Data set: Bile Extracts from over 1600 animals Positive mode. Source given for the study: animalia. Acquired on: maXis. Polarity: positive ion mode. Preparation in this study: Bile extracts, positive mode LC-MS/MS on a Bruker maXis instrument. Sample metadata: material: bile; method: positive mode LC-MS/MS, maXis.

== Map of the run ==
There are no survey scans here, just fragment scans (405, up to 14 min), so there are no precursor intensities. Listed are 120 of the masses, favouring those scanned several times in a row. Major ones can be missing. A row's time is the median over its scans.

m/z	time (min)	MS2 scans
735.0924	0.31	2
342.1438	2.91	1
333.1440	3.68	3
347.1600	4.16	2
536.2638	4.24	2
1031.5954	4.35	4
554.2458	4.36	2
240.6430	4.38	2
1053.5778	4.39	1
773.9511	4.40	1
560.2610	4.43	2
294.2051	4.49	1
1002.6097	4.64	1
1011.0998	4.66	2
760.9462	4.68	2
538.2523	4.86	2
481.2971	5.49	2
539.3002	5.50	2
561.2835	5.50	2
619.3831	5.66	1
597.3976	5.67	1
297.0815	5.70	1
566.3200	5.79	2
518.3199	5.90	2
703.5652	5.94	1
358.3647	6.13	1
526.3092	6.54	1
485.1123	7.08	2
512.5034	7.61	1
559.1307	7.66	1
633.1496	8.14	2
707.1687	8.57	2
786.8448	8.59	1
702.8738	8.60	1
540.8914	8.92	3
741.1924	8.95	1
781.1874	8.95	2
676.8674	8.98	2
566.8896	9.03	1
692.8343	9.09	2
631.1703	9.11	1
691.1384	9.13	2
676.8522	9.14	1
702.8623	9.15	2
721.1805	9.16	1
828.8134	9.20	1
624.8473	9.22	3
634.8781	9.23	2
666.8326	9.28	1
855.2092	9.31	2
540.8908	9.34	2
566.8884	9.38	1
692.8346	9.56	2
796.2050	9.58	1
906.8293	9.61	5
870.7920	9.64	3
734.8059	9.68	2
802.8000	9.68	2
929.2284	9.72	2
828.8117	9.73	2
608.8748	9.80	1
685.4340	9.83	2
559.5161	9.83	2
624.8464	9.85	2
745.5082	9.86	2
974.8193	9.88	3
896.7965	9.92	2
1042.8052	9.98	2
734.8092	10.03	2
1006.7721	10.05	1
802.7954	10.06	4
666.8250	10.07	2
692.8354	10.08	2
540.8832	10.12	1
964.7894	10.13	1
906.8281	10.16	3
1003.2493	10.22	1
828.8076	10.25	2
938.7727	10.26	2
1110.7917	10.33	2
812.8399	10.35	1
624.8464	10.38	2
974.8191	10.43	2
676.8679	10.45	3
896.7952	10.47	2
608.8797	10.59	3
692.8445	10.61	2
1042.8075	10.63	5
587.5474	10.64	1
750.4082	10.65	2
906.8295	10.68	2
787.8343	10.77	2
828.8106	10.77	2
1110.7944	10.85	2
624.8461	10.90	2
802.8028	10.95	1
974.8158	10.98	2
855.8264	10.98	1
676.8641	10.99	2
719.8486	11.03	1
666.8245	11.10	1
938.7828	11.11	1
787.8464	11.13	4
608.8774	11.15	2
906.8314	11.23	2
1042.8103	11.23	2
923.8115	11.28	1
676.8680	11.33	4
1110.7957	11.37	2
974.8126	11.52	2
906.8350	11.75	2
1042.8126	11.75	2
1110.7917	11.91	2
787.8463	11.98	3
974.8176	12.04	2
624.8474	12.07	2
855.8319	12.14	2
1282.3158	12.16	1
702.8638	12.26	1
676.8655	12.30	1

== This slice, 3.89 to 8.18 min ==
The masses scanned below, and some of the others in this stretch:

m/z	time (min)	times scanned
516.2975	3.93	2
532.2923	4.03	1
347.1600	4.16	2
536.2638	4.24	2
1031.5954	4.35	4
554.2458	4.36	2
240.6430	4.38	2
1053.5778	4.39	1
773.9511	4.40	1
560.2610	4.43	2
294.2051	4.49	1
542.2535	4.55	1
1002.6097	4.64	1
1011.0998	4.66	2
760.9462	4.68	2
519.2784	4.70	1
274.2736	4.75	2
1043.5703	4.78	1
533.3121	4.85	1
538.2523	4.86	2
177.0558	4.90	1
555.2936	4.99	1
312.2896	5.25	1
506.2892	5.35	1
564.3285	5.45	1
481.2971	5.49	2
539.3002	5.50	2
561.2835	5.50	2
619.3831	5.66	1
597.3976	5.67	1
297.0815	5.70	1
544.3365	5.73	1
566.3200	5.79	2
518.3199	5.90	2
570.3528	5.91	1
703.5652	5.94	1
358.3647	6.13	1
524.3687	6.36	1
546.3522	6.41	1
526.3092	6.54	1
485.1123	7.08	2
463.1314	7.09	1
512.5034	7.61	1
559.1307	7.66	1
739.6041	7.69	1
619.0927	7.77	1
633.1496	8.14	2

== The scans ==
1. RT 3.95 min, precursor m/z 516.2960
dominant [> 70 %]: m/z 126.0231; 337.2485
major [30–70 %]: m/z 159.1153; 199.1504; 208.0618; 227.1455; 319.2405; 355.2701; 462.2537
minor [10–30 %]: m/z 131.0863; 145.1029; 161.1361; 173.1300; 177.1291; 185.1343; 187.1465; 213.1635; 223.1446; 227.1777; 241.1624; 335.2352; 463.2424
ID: [M+H]+ of C26H45NO7S; a weak lead is taurohyocholic acid, CC(CCC(=O)NCCS(=O)(=O)O)C1CCC2C3C(O)C(O)C4CC(O)CCC4(C)C3CCC12C or something close to it. Class: Steroids and steroid derivatives.
Peak formulas, by exact mass:
m/z 126.0231 C2H8NO3S+
m/z 131.0863 C10H11+
m/z 145.1029 C8H17S+
m/z 159.1153 C12H15+
m/z 161.1361 C9H21S+
m/z 177.1291 C9H21OS+
m/z 185.1343 C11H21S+
m/z 187.1465 C14H19+
m/z 199.1504 C12H23S+
m/z 213.1635 C16H21+
m/z 227.1455 C13H23OS+
m/z 227.1777 C17H23+
m/z 241.1624 C14H25OS+
m/z 319.2405 C24H31+
m/z 335.2352 C24H31O+
m/z 462.2537 C22H40NO7S+ (loss of C4H6)
Structure candidates for C26H45NO7S [M+H]+, most likely first:
taurohyocholic acid, CC(CCC(=O)NCCS(=O)(=O)O)C1CCC2C3C(O)C(O)C4CC(O)CCC4(C)C3CCC12C 0.31
CC(CCC(=O)NCCS(=O)(=O)O)C1CCC2C3(O)CCC4CC(O)CCC4(C)C3CC(O)C12C 0.07
CC(CCC(=O)NCCS(=O)(=O)O)C1CCC2C3C(O)CC4CC(O)CCC4(C)C3(O)CCC12C 0.04
none of these 0.58

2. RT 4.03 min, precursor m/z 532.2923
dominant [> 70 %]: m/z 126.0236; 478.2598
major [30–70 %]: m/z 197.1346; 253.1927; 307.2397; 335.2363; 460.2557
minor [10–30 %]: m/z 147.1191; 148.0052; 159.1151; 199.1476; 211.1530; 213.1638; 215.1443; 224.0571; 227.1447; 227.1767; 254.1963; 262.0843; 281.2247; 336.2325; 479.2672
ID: C26H46NO8S+; most likely C26H45NO8S as [M+H]+. No structure assigned. Class: Steroids and steroid derivatives.
Peak formulas, by exact mass:
m/z 147.1191 C8H19S+
m/z 148.0052 C4H6NO3S+
m/z 159.1151 C12H15+
m/z 197.1346 C12H21S+
m/z 199.1476 C15H19+
m/z 211.1530 C13H23S+
m/z 213.1638 C16H21+
m/z 253.1927 C19H25+
m/z 262.0843 C17H12NO2+
m/z 281.2247 C21H29+
m/z 307.2397 C23H31+
m/z 335.2363 C24H31O+
m/z 478.2598 C26H40NO5S+ (loss of 3 H2O)
m/z 479.2672 C23H43O8S+ (loss of C3H3N)
Structure candidates for C26H45NO8S [M+H]+, most likely first:
CC(CC(O)C(=O)NCCS(=O)(=O)O)C1CCC2C3C(O)CC4CC(O)CCC4(C)C3CC(O)C12C 0.45
CC(CC(O)C(=O)NCCS(=O)(=O)O)C1CC(O)C2C3C(O)CC4CC(O)CCC4(C)C3CCC12C 0.07
none of these 0.48

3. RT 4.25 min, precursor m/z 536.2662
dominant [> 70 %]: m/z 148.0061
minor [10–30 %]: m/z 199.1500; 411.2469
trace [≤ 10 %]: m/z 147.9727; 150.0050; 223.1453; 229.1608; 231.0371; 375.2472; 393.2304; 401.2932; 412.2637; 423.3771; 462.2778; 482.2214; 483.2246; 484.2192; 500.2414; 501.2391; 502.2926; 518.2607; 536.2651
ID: Ion formula probably C26H43NNaO7S+. Class: Steroids and steroid derivatives.
Peak formulas, by exact mass:
m/z 148.0061 C4H6NO3S+
m/z 199.1500 C12H23S+
m/z 229.1608 C13H25OS+
m/z 375.2472 C21H36NaO4+ (loss of C5H7NO3S)
m/z 411.2469 C24H36NaO4+ (loss of C2H7NO3S)
m/z 536.2651 C26H43NNaO7S+ precursor

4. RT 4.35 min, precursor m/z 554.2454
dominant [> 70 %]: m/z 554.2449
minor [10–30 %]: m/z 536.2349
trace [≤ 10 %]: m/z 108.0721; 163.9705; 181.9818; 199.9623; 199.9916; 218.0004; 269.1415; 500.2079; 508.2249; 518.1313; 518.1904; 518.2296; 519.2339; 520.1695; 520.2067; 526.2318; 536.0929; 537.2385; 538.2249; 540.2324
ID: Ion formula probably C29H36N3O8+. A better scan would help confirm this.
Peak formulas, by exact mass:
m/z 518.2296 C29H32N3O6+ (loss of 2 H2O)
m/z 520.2067 C28H30N3O7+
m/z 536.2349 C29H34N3O7+ (loss of H2O)
m/z 540.2324 C28H34N3O8+ (loss of CH2)
m/z 554.2449 C29H36N3O8+ precursor

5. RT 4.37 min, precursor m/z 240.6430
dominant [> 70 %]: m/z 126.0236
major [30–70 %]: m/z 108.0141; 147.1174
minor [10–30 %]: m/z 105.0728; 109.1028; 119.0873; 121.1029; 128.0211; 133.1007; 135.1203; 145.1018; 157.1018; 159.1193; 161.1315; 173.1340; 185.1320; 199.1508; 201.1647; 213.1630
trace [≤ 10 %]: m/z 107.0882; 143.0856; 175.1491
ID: Formula: undetermined. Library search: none.

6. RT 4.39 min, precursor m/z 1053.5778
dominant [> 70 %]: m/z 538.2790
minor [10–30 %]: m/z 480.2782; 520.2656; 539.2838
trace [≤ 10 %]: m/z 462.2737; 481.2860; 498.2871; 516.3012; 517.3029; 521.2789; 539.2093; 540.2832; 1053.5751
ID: Ion formula C52H90N2NaO14S2+; adduct and structure open. Some main peaks are unassigned, so the spectrum may be mixed.

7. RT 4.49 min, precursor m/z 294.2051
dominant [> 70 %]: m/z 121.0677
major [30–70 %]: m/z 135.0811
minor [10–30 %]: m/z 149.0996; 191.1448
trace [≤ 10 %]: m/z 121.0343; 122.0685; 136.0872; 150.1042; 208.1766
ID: Ion formula C17H28NO3+; adduct and structure open. A better scan would help confirm this. Some main peaks are unassigned, so the spectrum may be mixed.

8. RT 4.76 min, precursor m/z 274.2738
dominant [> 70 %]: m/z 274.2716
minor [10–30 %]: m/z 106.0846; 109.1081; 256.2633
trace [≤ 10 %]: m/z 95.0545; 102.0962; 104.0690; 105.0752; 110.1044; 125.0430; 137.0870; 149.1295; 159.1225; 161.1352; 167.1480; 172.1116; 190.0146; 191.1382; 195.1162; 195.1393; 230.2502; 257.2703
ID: C16H36NO2+; most likely C16H35NO2 as [M+H]+. No structure assigned.

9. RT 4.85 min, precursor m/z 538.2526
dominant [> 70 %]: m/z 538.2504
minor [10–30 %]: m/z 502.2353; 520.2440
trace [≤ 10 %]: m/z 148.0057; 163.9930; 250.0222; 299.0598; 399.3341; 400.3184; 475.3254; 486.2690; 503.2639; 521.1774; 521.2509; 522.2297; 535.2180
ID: Mass differences fit H2O to 520.2440, 2 H2O to 502.2353. Formula: undetermined. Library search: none.

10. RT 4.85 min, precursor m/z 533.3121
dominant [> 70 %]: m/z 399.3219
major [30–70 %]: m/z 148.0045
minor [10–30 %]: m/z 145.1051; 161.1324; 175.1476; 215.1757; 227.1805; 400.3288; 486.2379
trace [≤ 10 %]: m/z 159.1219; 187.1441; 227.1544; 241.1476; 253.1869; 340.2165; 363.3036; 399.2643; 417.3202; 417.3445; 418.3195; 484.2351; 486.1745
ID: Ion formula C27H49O8S+; adduct and structure open. A better scan would help confirm this. Some main peaks are unassigned, so the spectrum may be mixed.

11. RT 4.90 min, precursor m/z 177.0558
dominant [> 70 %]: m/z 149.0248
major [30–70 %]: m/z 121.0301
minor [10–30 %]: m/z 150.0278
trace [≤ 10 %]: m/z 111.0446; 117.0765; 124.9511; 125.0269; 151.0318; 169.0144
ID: Ion formula probably C10H9O3+. A better scan would help confirm this. Some main peaks are unassigned, so the spectrum may be mixed.

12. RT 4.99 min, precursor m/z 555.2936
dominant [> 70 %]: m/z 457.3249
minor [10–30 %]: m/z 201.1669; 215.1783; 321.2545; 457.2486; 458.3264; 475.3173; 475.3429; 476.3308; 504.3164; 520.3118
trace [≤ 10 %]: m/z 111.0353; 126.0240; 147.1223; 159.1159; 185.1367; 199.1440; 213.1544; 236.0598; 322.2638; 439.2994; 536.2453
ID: C27H48NaO8S+; most likely C27H48O8S as [M+Na]+. No structure assigned. Class: Steroids and steroid derivatives. A better scan would help confirm this.
Peak formulas, by exact mass:
m/z 159.1159 C12H15+
m/z 185.1367 C11H21S+
m/z 201.1669 C12H25S+
m/z 439.2994 C23H44NaO6+ (loss of C4H4O2S)
m/z 457.3249 C27H46NaO4+ (loss of H2O4S)
m/z 475.3429 C27H48NaO5+ (loss of SO3)

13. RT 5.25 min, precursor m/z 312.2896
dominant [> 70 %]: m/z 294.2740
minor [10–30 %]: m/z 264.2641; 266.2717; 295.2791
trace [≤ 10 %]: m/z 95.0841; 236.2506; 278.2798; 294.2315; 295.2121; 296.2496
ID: Ion formula C19H38NO2+; adduct and structure open. A better scan would help confirm this. Some main peaks are unassigned, so the spectrum may be mixed.

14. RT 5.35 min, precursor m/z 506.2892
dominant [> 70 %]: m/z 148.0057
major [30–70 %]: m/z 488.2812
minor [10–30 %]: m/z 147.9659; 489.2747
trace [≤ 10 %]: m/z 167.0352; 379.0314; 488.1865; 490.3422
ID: [M+Na]+ of C26H45NO5S; a weak lead is Taurolithocholic acid, CC(CCC(=O)NCCS(=O)(=O)O)C1CCC2C3CCC4CC(O)CCC4(C)C3CCC12C or something close to it. A better scan would help confirm this.
Peak formulas, by exact mass:
m/z 147.9659 CH3NNaO4S+
m/z 148.0057 C4H6NO3S+
m/z 488.2812 C26H43NNaO4S+ (loss of H2O)

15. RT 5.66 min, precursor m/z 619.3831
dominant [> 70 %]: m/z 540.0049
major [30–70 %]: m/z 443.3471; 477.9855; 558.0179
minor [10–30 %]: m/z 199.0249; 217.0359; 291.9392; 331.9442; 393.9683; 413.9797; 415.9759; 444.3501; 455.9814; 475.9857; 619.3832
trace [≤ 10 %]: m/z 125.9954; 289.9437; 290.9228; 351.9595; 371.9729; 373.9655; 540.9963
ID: Ion formula C35H55O9+; adduct and structure open. A better scan would help confirm this. Some main peaks are unassigned, so the spectrum may be mixed.

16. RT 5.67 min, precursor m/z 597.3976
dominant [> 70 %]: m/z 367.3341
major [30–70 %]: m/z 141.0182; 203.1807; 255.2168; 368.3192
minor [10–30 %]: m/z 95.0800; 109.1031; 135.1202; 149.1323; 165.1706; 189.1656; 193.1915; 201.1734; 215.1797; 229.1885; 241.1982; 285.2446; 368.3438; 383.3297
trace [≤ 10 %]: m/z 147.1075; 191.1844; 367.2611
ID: Ion formula probably C33H57O9+.
Peak formulas, by exact mass:
m/z 141.0182 C6H5O4+
m/z 149.1323 C11H17+
m/z 203.1807 C15H23+
m/z 215.1797 C16H23+
m/z 285.2446 C17H33O3+
m/z 367.3341 C27H43+
m/z 383.3297 C27H43O+

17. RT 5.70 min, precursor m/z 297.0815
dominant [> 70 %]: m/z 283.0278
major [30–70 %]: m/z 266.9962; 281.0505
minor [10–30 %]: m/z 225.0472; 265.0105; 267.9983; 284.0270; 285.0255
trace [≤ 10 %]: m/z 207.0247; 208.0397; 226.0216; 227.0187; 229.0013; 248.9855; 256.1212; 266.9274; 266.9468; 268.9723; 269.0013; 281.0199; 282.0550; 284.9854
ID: Reads as siloxane background ion. A better scan would help confirm this.

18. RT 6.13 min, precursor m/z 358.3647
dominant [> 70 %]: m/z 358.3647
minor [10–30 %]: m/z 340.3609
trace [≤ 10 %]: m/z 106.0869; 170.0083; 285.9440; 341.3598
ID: Ion formula C22H48NO2+; adduct and structure open. A better scan would help confirm this.

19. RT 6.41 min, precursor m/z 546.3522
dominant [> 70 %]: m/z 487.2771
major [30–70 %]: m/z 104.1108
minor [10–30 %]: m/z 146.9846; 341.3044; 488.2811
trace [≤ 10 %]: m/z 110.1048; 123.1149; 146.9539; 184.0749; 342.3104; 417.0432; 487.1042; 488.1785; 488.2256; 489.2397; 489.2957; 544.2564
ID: A weak lead: LPC 18:0, C26H54NO7P, [M+Na]+.
Peak formulas, by exact mass:
m/z 146.9846 C4H4O4P+
m/z 184.0749 C12H10NO+
m/z 341.3044 C21H41O3+
m/z 487.2771 C23H45NaO7P+ (loss of C3H9N)
m/z 489.2957 C23H47NaO7P+ (loss of C3H7N)

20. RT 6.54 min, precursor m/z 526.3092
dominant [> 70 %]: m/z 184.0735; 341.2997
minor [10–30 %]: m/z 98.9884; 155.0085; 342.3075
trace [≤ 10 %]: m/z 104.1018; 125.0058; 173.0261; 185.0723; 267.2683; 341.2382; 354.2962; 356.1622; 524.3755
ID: Ion formula probably C24H49NO9P+. A better scan would help confirm this.

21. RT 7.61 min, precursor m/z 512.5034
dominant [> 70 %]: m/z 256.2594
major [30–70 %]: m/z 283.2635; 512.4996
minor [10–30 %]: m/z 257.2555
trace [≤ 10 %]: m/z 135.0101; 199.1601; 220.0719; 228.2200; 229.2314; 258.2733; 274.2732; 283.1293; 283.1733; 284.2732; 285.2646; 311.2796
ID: Ion formula C32H66NO3+; adduct and structure open. A better scan would help confirm this. Some main peaks are unassigned, so the spectrum may be mixed.

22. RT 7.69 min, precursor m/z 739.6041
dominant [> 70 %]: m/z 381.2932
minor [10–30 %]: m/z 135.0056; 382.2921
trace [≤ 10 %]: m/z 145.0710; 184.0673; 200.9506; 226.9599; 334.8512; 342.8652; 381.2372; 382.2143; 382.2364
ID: Ion formula C42H84NaO8+; adduct and structure open. A better scan would help confirm this.
Peak formulas, by exact mass:
m/z 381.2932 C21H42NaO4+

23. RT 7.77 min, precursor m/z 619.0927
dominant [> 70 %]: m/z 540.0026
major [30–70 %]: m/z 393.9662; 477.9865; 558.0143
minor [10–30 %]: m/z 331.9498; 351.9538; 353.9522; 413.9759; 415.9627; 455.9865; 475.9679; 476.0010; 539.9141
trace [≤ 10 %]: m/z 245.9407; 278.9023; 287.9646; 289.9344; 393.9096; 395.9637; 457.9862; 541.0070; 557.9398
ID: Reads as inorganic or metal-containing ion.

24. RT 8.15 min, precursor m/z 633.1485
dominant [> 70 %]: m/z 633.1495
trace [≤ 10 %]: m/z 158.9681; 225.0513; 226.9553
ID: Reads as siloxane background ion. A better scan would help confirm this.

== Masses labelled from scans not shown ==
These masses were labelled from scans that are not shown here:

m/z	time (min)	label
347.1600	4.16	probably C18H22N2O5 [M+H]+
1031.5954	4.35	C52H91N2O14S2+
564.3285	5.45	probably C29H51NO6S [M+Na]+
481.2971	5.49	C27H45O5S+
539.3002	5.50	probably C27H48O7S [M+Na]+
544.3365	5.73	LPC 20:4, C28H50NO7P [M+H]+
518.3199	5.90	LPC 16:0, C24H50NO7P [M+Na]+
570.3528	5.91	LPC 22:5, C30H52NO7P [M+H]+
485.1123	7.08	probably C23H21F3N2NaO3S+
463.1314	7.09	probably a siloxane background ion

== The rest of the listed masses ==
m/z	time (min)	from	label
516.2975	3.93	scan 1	tentatively taurohyocholic acid or an isomer, C26H45NO7S [M+H]+
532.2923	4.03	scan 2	probably C26H45NO8S [M+H]+
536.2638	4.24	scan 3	tentatively C26H43NNaO7S+
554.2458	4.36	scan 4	tentatively C29H36N3O8+
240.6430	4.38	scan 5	unknown
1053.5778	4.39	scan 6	probably C52H90N2NaO14S2+ (the spectrum may be mixed)
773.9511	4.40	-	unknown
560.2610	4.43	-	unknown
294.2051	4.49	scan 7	probably C17H28NO3+ (the spectrum may be mixed)
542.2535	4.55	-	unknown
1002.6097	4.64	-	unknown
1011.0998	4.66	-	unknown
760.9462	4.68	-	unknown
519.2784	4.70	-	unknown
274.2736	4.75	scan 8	probably C16H35NO2 [M+H]+
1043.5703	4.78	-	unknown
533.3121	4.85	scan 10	probably C27H49O8S+ (the spectrum may be mixed)
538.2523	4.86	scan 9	unknown
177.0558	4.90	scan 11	tentatively C10H9O3+ (the spectrum may be mixed)
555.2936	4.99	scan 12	probably C27H48O8S [M+Na]+
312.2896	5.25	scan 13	probably C19H38NO2+ (the spectrum may be mixed)
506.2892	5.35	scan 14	tentatively Taurolithocholic acid or an isomer, C26H45NO5S [M+Na]+
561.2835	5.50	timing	probably [M+2Na-H]+ of the molecule that gives 539.3002 (C27H48O7S)
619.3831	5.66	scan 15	probably C35H55O9+ (the spectrum may be mixed)
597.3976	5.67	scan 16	tentatively C33H57O9+
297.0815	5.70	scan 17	probably a siloxane background ion
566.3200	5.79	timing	probably [M+Na]+ of the molecule that gives 544.3365 (LPC 20:4)
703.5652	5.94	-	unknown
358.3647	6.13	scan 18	probably C22H48NO2+
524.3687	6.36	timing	probably [M+H]+ of the molecule that gives 546.3522 (tentatively LPC 18:0)
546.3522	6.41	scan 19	tentatively LPC 18:0, C26H54NO7P [M+Na]+
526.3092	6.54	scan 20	tentatively C24H49NO9P+
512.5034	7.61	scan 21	probably C32H66NO3+ (the spectrum may be mixed)
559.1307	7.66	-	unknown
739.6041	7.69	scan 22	probably C42H84NaO8+
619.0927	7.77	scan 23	probably an inorganic or metal-containing ion
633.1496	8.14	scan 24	probably a siloxane background ion

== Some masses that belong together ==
- At 5.50 min, 2 masses probably come from one molecule, C27H48O7S: 539.3002 [M+Na]+ and 561.2835 [M+2Na-H]+.
- At 5.73 min, 2 masses probably come from one molecule, LPC 20:4 (C28H50NO7P): 544.3365 [M+H]+ and 566.3200 [M+Na]+.
- At 6.41 min, 2 masses probably come from one molecule, tentatively LPC 18:0 (C26H54NO7P): 546.3522 [M+Na]+ and 524.3687 [M+H]+.